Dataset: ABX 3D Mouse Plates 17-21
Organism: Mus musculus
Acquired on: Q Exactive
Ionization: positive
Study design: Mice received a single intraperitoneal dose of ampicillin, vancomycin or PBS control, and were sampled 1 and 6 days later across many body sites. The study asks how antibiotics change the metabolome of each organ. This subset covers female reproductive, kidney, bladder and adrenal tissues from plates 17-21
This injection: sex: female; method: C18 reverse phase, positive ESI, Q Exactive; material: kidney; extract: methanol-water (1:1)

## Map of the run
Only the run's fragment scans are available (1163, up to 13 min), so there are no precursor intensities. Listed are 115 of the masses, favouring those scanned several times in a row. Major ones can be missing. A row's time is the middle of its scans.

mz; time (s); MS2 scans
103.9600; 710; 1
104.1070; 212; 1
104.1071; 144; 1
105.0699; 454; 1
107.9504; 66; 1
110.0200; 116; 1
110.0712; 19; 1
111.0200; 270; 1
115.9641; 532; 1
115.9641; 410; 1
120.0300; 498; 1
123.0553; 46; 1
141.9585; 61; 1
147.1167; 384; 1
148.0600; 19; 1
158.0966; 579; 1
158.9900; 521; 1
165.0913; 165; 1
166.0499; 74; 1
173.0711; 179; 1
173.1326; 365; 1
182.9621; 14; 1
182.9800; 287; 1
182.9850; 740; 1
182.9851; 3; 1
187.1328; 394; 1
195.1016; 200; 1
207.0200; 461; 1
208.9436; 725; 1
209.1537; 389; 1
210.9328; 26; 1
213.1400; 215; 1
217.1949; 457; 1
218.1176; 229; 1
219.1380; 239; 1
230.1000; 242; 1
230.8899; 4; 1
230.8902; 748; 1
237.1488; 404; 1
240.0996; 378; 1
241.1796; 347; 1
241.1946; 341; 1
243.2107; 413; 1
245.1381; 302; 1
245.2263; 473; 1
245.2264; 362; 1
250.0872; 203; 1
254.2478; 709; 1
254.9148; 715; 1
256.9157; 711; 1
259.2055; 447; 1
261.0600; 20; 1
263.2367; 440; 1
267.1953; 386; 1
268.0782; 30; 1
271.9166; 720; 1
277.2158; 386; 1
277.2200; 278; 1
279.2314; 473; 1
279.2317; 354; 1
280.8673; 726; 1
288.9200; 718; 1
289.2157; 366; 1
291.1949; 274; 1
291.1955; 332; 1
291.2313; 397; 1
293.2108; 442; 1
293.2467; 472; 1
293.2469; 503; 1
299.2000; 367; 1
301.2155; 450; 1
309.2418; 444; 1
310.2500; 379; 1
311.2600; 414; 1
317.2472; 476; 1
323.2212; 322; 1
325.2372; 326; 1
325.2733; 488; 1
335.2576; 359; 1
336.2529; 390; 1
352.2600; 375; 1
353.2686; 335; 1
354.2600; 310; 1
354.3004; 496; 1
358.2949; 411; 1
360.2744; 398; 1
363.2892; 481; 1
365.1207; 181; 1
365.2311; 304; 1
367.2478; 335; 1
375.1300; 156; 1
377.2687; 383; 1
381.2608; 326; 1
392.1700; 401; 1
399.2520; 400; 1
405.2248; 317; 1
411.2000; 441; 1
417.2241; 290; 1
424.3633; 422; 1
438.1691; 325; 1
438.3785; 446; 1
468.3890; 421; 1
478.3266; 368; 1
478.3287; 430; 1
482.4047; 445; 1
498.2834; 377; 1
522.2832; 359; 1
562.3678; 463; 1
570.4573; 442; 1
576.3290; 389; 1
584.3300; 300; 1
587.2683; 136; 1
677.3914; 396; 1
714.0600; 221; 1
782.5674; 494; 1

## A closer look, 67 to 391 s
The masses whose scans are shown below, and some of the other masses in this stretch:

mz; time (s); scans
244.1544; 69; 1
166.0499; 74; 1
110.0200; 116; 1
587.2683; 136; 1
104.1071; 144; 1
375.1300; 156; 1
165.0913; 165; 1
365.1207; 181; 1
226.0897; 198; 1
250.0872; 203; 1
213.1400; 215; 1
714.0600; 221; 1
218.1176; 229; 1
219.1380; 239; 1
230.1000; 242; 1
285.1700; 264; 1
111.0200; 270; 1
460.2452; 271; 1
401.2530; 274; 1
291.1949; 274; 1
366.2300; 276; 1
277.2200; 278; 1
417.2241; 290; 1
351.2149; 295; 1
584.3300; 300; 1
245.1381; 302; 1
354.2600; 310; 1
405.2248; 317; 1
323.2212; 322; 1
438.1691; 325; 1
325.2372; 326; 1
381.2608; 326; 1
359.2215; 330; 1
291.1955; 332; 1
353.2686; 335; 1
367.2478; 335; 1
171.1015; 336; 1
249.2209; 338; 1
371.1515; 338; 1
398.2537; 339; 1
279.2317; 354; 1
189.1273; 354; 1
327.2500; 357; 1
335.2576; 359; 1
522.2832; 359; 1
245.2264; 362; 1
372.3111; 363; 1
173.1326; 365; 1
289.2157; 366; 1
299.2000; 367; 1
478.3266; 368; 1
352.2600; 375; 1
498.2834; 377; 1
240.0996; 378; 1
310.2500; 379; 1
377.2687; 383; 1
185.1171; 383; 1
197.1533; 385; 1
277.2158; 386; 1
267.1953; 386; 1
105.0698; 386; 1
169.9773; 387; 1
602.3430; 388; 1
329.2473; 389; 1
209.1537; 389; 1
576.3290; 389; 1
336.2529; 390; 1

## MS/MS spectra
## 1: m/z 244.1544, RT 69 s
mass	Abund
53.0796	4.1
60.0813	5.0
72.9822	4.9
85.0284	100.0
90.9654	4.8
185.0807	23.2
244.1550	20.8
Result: Level 3: CAR 5:1 | C12H21NO4 | [M+H]+.
Fragment ions:
  60.0813 C3H10N+
  85.0284 C4H5O2+
  185.0807 C9H13O4+
  244.1550 precursor

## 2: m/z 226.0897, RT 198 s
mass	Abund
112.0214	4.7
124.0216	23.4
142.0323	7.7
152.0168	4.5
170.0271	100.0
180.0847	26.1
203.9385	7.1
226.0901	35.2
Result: Ion formula probably C11H16NO2S+. Confidence 0.73.
Fragment ions:
  112.0214 C5H6NS+
  124.0216 C6H6NS+
  142.0323 C6H8NOS+
  152.0168 C7H6NOS+
  170.0271 C7H8NO2S+
  180.0847 C10H14NS+
  226.0901 precursor

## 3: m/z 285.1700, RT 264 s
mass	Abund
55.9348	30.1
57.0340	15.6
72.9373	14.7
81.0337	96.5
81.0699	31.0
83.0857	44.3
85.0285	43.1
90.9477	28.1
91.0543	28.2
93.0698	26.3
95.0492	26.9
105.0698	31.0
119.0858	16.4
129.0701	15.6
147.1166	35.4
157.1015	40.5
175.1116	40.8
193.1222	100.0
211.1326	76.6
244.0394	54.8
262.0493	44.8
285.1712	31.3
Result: The ion is C15H25O5+. Confidence 1.00.
Fragment ions:
  57.0340 C3H5O+
  81.0337 C5H5O+
  81.0699 C6H9+
  83.0857 C6H11+
  85.0285 C4H5O2+
  91.0543 C7H7+
  93.0698 C7H9+
  95.0492 C6H7O+
  105.0698 C8H9+
  119.0858 C9H11+
  129.0701 C10H9+
  147.1166 C11H15+
  157.1015 C12H13+
  175.1116 C12H15O+
  193.1222 C12H17O2+
  211.1326 C12H19O3+
  285.1712 precursor
Structure candidates for C15H24O5 [M+H]+, most likely first:
  O=C(CCCCCCCc1ccco1)OCC(O)CO (in silico) 0.11
  CCC=CCC1C(=O)CCC1CC(=O)OCC(O)CO 0.10
  not listed 0.79

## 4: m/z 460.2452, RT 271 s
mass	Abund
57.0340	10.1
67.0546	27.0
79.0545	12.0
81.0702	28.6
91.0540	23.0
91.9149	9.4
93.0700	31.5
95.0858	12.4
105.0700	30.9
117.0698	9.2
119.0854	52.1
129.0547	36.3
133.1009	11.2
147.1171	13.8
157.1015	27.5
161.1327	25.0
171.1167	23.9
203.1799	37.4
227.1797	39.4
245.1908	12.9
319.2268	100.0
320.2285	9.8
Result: LPE 17:4, C22H38NO7P, [M+H]+; lysophosphatidylethanolamine by its class-specific fragments.
Fragment ions:
  57.0340 C3H5O+
  67.0546 C5H7+
  79.0545 C6H7+
  81.0702 C6H9+
  91.0540 C7H7+
  93.0700 C7H9+
  95.0858 C7H11+
  105.0700 C8H9+
  117.0698 C9H9+
  119.0854 C9H11+
  129.0547 C6H9O3+
  133.1009 C10H13+
  147.1171 C11H15+
  157.1015 C12H13+
  161.1327 C12H17+
  171.1167 C13H15+
  203.1799 C15H23+
  227.1797 C17H23+
  245.1908 C17H25O+
  319.2268 C20H31O3+

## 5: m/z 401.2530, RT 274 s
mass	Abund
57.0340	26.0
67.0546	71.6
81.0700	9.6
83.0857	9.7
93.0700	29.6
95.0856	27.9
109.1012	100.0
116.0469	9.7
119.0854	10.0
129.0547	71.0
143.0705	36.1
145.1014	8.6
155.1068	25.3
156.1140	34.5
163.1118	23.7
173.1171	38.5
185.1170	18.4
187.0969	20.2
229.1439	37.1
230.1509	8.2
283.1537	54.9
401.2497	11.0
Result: Ion formula probably C21H37O7+. This ion alone may not settle the call. Confidence 0.67.
Fragment ions:
  57.0340 C3H5O+
  67.0546 C5H7+
  81.0700 C6H9+
  83.0857 C6H11+
  93.0700 C7H9+
  95.0856 C7H11+
  109.1012 C8H13+
  119.0854 C9H11+
  129.0547 C6H9O3+
  143.0705 C7H11O3+
  145.1014 C11H13+
  155.1068 C9H15O2+
  163.1118 C11H15O+
  173.1171 C9H17O3+
  185.1170 C10H17O3+
  187.0969 C9H15O4+
  229.1439 C12H21O4+
  283.1537 C15H23O5+
  401.2497 precursor

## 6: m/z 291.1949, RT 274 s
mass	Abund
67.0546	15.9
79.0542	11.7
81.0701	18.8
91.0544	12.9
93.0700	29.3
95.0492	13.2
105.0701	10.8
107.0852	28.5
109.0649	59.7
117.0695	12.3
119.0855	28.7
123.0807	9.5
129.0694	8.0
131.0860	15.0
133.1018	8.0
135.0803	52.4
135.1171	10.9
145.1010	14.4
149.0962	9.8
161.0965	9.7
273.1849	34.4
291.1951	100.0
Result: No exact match. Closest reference: FA 18:3;O ([M+H-H2O]+ 277.2162), shifted by +13.9793 (+O -H2). Ion formula C18H27O3+. The link is tentative.
Fragment ions:
  67.0546 C5H7+
  79.0542 C6H7+
  81.0701 C6H9+
  91.0544 C7H7+
  93.0700 C7H9+
  95.0492 C6H7O+
  105.0701 C8H9+
  107.0852 C8H11+
  109.0649 C7H9O+
  117.0695 C9H9+
  119.0855 C9H11+
  123.0807 C8H11O+
  131.0860 C10H11+
  133.1018 C10H13+
  135.0803 C9H11O+
  135.1171 C10H15+
  145.1010 C11H13+
  149.0962 C10H13O+
  161.0965 C11H13O+
  291.1951 precursor

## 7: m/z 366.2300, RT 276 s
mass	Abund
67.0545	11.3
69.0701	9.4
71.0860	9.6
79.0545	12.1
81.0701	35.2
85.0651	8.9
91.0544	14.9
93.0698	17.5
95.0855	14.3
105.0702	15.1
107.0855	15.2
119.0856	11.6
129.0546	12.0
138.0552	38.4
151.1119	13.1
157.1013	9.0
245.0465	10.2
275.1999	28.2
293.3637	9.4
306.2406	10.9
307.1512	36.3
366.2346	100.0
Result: Small ions: 157.1013 C12H13+, 151.1119 C10H15O+, 138.0552 C7H8NO2+, 129.0546 C6H9O3+, 119.0856 C9H11+, 107.0855 C8H11+, 105.0702 C8H9+, 95.0855 C7H11+, 93.0698 C7H9+, 91.0544 C7H7+, 85.0651 C5H9O+, 81.0701 C6H9+, 79.0545 C6H7+, 71.0860 C5H11+, 69.0701 C5H9+, 67.0545 C5H7+. Commonly read as 91.0544 (benzyl or tropylium), though other structures fit.

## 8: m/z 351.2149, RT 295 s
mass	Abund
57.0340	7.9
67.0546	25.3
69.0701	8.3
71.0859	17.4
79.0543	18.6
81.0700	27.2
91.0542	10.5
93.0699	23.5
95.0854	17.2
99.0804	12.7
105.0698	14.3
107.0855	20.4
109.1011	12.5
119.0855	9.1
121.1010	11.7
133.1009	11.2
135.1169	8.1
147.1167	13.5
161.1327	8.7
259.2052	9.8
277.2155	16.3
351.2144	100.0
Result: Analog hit: Prostaglandin H1 | CCCCCC(O)C=CC1C2CC(OO2)C1CCCCCCC(=O)O | [M+H-H2O]+ | delta +13.9793 | +O -H2. That gives C20H31O5+. The link is tentative.
Fragment ions:
  67.0546 C5H7+
  69.0701 C5H9+
  79.0543 C6H7+
  81.0700 C6H9+
  91.0542 C7H7+
  93.0699 C7H9+
  95.0854 C7H11+
  105.0698 C8H9+
  107.0855 C8H11+
  109.1011 C8H13+
  119.0855 C9H11+
  121.1010 C9H13+
  133.1009 C10H13+
  135.1169 C10H15+
  147.1167 C11H15+
  161.1327 C12H17+
  351.2144 precursor

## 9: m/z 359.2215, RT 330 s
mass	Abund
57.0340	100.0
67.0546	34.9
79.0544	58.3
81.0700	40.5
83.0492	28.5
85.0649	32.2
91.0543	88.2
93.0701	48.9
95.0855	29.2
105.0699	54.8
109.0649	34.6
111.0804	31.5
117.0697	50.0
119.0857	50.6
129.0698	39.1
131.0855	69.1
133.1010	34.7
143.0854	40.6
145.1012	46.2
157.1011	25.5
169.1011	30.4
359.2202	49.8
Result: C22H31O4+; most likely C22H30O4 as [M+H]+. No structure assigned. Confidence 0.86.
Fragment ions:
  57.0340 C3H5O+
  67.0546 C5H7+
  79.0544 C6H7+
  81.0700 C6H9+
  83.0492 C5H7O+
  85.0649 C5H9O+
  91.0543 C7H7+
  93.0701 C7H9+
  95.0855 C7H11+
  105.0699 C8H9+
  109.0649 C7H9O+
  111.0804 C7H11O+
  117.0697 C9H9+
  119.0857 C9H11+
  129.0698 C10H9+
  131.0855 C10H11+
  133.1010 C10H13+
  143.0854 C11H11+
  145.1012 C11H13+
  157.1011 C12H13+
  169.1011 C13H13+
  359.2202 precursor
Structure candidates for C22H30O4 [M+H]+, most likely first:
  Canrenoic acid, CC12CCC(=O)C=C1C=CC1C2CCC2(C)C1CCC2(O)CCC(=O)O 0.18
  not listed 0.82

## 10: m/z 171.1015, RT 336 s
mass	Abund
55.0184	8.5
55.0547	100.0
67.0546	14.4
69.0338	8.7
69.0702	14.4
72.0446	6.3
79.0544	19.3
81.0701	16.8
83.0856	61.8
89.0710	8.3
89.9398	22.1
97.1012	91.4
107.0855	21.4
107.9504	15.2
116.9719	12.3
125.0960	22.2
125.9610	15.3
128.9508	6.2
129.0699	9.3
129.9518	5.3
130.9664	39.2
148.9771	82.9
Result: The ion is C9H15O3+. Confidence 1.00.
Fragment ions:
  55.0184 C3H3O+
  55.0547 C4H7+
  67.0546 C5H7+
  69.0338 C4H5O+
  69.0702 C5H9+
  79.0544 C6H7+
  81.0701 C6H9+
  83.0856 C6H11+
  97.1012 C7H13+
  107.0855 C8H11+
  125.0960 C8H13O+

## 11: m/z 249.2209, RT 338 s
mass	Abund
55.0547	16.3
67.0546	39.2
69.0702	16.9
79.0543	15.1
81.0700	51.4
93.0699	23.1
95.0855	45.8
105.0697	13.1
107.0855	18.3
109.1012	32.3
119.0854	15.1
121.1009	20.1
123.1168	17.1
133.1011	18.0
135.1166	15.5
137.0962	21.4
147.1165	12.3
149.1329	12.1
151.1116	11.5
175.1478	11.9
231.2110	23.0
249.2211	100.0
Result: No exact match. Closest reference: b-Caryophyllene oxide, C=C1CCC2OC2(C)CCC2C1CC2(C)C ([M+H]+ 221.1900), shifted by +28.0313 (+C2H4). That gives C17H28O ([M+H]+). Treat the relationship as a lead only.
Fragment ions:
  55.0547 C4H7+
  67.0546 C5H7+
  69.0702 C5H9+
  79.0543 C6H7+
  81.0700 C6H9+
  93.0699 C7H9+
  95.0855 C7H11+
  105.0697 C8H9+
  107.0855 C8H11+
  109.1012 C8H13+
  119.0854 C9H11+
  121.1009 C9H13+
  123.1168 C9H15+
  133.1011 C10H13+
  135.1166 C10H15+
  137.0962 C9H13O+
  147.1165 C11H15+
  149.1329 C11H17+
  151.1116 C10H15O+
  175.1478 C13H19+
  231.2110 C17H27+
  249.2211 precursor

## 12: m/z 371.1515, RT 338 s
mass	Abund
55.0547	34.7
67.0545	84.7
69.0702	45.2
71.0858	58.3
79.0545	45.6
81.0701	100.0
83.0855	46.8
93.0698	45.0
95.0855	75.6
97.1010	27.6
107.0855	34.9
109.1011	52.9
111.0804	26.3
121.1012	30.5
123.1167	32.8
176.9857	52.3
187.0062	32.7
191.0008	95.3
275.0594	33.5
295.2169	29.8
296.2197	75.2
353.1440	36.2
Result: Ranked ion formulas (unconfirmed): C18H27O6S+, score 0.64; C21H24ClN2O2+, score 0.35. If C18H27O6S+: peaks explained: 191.0008 C6H7O5S+, 187.0062 C7H7O4S+, 176.9857 C5H5O5S+, 123.1167 C9H15+, 121.1012 C9H13+, 111.0804 C7H11O+, 109.1011 C8H13+, 107.0855 C8H11+, 97.1010 C7H13+, 95.0855 C7H11+, 93.0698 C7H9+, 83.0855 C6H11+, 81.0701 C6H9+, 79.0545 C6H7+, 71.0858 C5H11+, 69.0702 C5H9+, 67.0545 C5H7+, 55.0547 C4H7+.

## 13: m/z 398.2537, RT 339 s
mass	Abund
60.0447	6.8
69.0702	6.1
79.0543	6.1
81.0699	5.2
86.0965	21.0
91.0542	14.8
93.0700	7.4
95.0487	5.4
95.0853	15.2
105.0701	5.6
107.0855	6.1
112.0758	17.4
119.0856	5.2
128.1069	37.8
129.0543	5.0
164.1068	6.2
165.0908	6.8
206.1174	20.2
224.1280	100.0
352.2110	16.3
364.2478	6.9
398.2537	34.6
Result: Level 4: C21H36NO6+.
Fragment ions:
  69.0702 C5H9+
  79.0543 C6H7+
  81.0699 C6H9+
  91.0542 C7H7+
  93.0700 C7H9+
  95.0487 C6H7O+
  95.0853 C7H11+
  105.0701 C8H9+
  107.0855 C8H11+
  119.0856 C9H11+
  129.0543 C6H9O3+
  164.1068 C10H14NO+
  165.0908 C10H13O2+
  206.1174 C12H16NO2+
  224.1280 C12H18NO3+
  352.2110 C19H30NO5+
  398.2537 precursor

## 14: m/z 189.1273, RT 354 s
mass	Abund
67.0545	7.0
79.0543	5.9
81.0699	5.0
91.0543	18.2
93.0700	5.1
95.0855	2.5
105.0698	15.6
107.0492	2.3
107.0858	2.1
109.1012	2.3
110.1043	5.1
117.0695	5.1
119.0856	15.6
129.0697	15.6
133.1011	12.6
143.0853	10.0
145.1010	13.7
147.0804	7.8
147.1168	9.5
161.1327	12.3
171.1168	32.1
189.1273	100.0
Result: Level 3: related to the [M+H-2H2O]+ ion of Dihydrojasmonic Acid, CCCCCC1C(=O)CCC1CC(=O)O, with +C (+12.0000 Da). That gives C13H17O+. The formula is firmer than the structure.
Fragment ions:
  67.0545 C5H7+
  79.0543 C6H7+
  81.0699 C6H9+
  91.0543 C7H7+
  93.0700 C7H9+
  95.0855 C7H11+
  105.0698 C8H9+
  107.0492 C7H7O+
  107.0858 C8H11+
  109.1012 C8H13+
  117.0695 C9H9+
  119.0856 C9H11+
  129.0697 C10H9+
  133.1011 C10H13+
  143.0853 C11H11+
  145.1010 C11H13+
  147.0804 C10H11O+
  147.1168 C11H15+
  161.1327 C12H17+
  171.1168 C13H15+
  189.1273 precursor

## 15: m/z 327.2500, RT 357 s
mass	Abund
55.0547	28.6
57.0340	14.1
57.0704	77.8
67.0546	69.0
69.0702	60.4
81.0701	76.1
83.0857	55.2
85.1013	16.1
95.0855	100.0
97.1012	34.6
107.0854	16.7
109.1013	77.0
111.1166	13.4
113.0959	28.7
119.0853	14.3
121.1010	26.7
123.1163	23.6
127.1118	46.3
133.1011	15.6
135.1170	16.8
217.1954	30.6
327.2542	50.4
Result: Ion formula probably C19H35O4+. Confidence 0.80.
Fragment ions:
  55.0547 C4H7+
  57.0340 C3H5O+
  57.0704 C4H9+
  67.0546 C5H7+
  69.0702 C5H9+
  81.0701 C6H9+
  83.0857 C6H11+
  85.1013 C6H13+
  95.0855 C7H11+
  97.1012 C7H13+
  107.0854 C8H11+
  109.1013 C8H13+
  111.1166 C8H15+
  113.0959 C7H13O+
  119.0853 C9H11+
  121.1010 C9H13+
  123.1163 C9H15+
  127.1118 C8H15O+
  133.1011 C10H13+
  135.1170 C10H15+
  217.1954 C16H25+
  327.2542 precursor

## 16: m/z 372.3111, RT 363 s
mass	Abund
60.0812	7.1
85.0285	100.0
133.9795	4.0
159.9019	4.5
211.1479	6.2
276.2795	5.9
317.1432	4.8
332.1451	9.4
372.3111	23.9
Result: Ion formula probably C21H42NO4+. Confidence 0.83. Class: Fatty Acyls.
Fragment ions:
  60.0812 C3H10N+
  85.0285 C4H5O2+
  372.3111 precursor

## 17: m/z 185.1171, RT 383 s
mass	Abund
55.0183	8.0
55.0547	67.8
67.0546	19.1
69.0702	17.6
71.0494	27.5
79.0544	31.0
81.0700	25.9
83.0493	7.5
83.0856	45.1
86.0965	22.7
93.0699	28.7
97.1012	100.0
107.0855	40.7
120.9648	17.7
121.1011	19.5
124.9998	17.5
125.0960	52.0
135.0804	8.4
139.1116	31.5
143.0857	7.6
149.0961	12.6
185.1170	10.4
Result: Mass differences fit 2 H2O to 149.0961, CH2O2 to 139.1116, C2H4O2 to 125.0960, CH2O2 + H2O to 121.1011. Small ions: 139.1116 C9H15O+, 125.0960 C8H13O+, 121.1011 C9H13+, 107.0855 C8H11+, 97.1012 C7H13+, 93.0699 C7H9+, 83.0856 C6H11+, 83.0493 C5H7O+, 81.0700 C6H9+, 79.0544 C6H7+, 71.0494 C4H7O+, 69.0702 C5H9+, 67.0546 C5H7+, 55.0547 C4H7+, 55.0183 C3H3O+.

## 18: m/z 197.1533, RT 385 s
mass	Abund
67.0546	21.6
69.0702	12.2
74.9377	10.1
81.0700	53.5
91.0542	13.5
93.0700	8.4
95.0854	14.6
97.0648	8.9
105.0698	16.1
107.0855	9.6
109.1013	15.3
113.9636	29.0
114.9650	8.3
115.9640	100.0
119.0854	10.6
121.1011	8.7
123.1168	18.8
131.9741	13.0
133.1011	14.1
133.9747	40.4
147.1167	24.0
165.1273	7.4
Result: The ion is C12H21O2+. Confidence 0.98.
Fragment ions:
  67.0546 C5H7+
  69.0702 C5H9+
  81.0700 C6H9+
  91.0542 C7H7+
  93.0700 C7H9+
  95.0854 C7H11+
  97.0648 C6H9O+
  105.0698 C8H9+
  107.0855 C8H11+
  109.1013 C8H13+
  119.0854 C9H11+
  121.1011 C9H13+
  123.1168 C9H15+
  133.1011 C10H13+
  147.1167 C11H15+
  165.1273 C11H17O+

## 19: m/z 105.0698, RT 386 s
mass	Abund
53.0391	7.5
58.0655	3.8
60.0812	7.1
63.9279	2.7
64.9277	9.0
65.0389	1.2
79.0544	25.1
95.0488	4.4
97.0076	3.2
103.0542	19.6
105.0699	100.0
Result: The ion is C8H9+.

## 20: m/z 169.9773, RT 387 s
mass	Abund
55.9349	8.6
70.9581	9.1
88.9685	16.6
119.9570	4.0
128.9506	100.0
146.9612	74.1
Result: Likely inorganic or metal-containing ion. Confidence 0.80.

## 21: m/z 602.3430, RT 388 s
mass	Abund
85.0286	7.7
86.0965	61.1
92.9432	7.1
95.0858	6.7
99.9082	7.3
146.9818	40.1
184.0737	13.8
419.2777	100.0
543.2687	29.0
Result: Tentatively the lipid PC 20:1;O (C28H54NO9P, [M+Na]+). Confidence 0.68.
Fragment ions:
  85.0286 C4H5O2+
  86.0965 C5H12N+
  95.0858 C7H11+
  146.9818 C2H5NaO4P+
  543.2687 C25H45NaO9P+

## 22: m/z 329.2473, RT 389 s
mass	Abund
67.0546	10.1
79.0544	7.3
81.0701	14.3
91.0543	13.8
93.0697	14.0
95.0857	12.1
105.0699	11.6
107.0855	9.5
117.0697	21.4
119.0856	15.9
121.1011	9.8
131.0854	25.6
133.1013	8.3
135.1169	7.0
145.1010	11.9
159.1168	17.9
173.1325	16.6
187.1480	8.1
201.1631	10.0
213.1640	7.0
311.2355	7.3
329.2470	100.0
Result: Probably FA 22:5;O, C22H34O3, as [M+H-H2O]+. Confidence 0.84.
Fragment ions:
  67.0546 C5H7+
  79.0544 C6H7+
  81.0701 C6H9+
  91.0543 C7H7+
  93.0697 C7H9+
  95.0857 C7H11+
  105.0699 C8H9+
  107.0855 C8H11+
  117.0697 C9H9+
  119.0856 C9H11+
  121.1011 C9H13+
  131.0854 C10H11+
  133.1013 C10H13+
  135.1169 C10H15+
  145.1010 C11H13+
  159.1168 C12H15+
  173.1325 C13H17+
  187.1480 C14H19+
  201.1631 C15H21+
  213.1640 C16H21+
  329.2470 precursor

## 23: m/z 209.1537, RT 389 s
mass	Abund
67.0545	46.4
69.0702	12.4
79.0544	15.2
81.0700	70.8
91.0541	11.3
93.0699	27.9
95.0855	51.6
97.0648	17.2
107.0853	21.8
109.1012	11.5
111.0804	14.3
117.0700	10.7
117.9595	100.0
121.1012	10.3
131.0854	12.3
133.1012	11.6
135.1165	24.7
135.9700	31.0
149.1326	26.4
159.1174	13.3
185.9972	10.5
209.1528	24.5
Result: The ion is C13H21O2+. Confidence 1.00.
Fragment ions:
  67.0545 C5H7+
  69.0702 C5H9+
  79.0544 C6H7+
  81.0700 C6H9+
  91.0541 C7H7+
  93.0699 C7H9+
  95.0855 C7H11+
  97.0648 C6H9O+
  107.0853 C8H11+
  109.1012 C8H13+
  111.0804 C7H11O+
  121.1012 C9H13+
  131.0854 C10H11+
  133.1012 C10H13+
  135.1165 C10H15+
  149.1326 C11H17+
  159.1174 C12H15+
  209.1528 precursor

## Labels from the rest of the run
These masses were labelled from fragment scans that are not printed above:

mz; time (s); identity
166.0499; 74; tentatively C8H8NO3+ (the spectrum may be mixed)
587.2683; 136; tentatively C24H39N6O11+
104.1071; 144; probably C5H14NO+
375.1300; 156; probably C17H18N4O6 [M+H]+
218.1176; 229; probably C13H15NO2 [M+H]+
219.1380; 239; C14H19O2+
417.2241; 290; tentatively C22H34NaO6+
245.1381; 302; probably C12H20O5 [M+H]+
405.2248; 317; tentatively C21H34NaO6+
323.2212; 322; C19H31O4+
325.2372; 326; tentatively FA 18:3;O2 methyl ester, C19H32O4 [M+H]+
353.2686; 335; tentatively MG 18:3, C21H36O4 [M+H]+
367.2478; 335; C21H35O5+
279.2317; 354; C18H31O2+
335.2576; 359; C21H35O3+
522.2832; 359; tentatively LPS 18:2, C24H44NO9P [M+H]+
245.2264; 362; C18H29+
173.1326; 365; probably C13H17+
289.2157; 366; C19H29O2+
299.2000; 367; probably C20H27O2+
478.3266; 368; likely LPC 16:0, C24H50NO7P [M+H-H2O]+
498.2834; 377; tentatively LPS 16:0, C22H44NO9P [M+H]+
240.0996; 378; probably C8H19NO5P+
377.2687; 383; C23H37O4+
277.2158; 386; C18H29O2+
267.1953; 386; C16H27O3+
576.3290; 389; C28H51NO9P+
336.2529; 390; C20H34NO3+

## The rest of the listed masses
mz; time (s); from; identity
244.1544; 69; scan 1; CAR 5:1, C12H21NO4 [M+H]+
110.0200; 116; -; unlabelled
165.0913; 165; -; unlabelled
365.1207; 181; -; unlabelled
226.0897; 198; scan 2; tentatively C11H16NO2S+
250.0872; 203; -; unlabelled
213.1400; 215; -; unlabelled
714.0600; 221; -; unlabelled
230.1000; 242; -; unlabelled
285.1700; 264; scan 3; C15H25O5+
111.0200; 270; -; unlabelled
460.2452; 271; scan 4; LPE 17:4, C22H38NO7P [M+H]+
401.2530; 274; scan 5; tentatively C21H37O7+
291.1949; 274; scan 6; C18H27O3+
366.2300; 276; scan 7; unlabelled
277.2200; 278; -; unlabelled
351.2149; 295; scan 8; C20H31O5+
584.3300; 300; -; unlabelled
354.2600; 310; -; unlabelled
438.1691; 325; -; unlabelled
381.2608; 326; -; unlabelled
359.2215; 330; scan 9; probably C22H30O4 [M+H]+
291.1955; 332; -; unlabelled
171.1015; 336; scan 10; C9H15O3+
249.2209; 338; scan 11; probably C17H28O [M+H]+
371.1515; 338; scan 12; unlabelled
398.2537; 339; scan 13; C21H36NO6+
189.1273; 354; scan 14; C13H17O+
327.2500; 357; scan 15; tentatively C19H35O4+
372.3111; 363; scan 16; tentatively C21H42NO4+
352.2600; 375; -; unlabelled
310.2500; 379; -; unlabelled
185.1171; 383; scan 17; unlabelled
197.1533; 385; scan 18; C12H21O2+
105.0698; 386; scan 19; probably C8H9+
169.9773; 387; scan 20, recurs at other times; probably an inorganic or metal-containing ion (perhaps background, or a peak's tail)
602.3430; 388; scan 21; tentatively PC 20:1;O, C28H54NO9P [M+Na]+
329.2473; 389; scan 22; likely FA 22:5;O, C22H34O3 [M+H-H2O]+
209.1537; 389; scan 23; C13H21O2+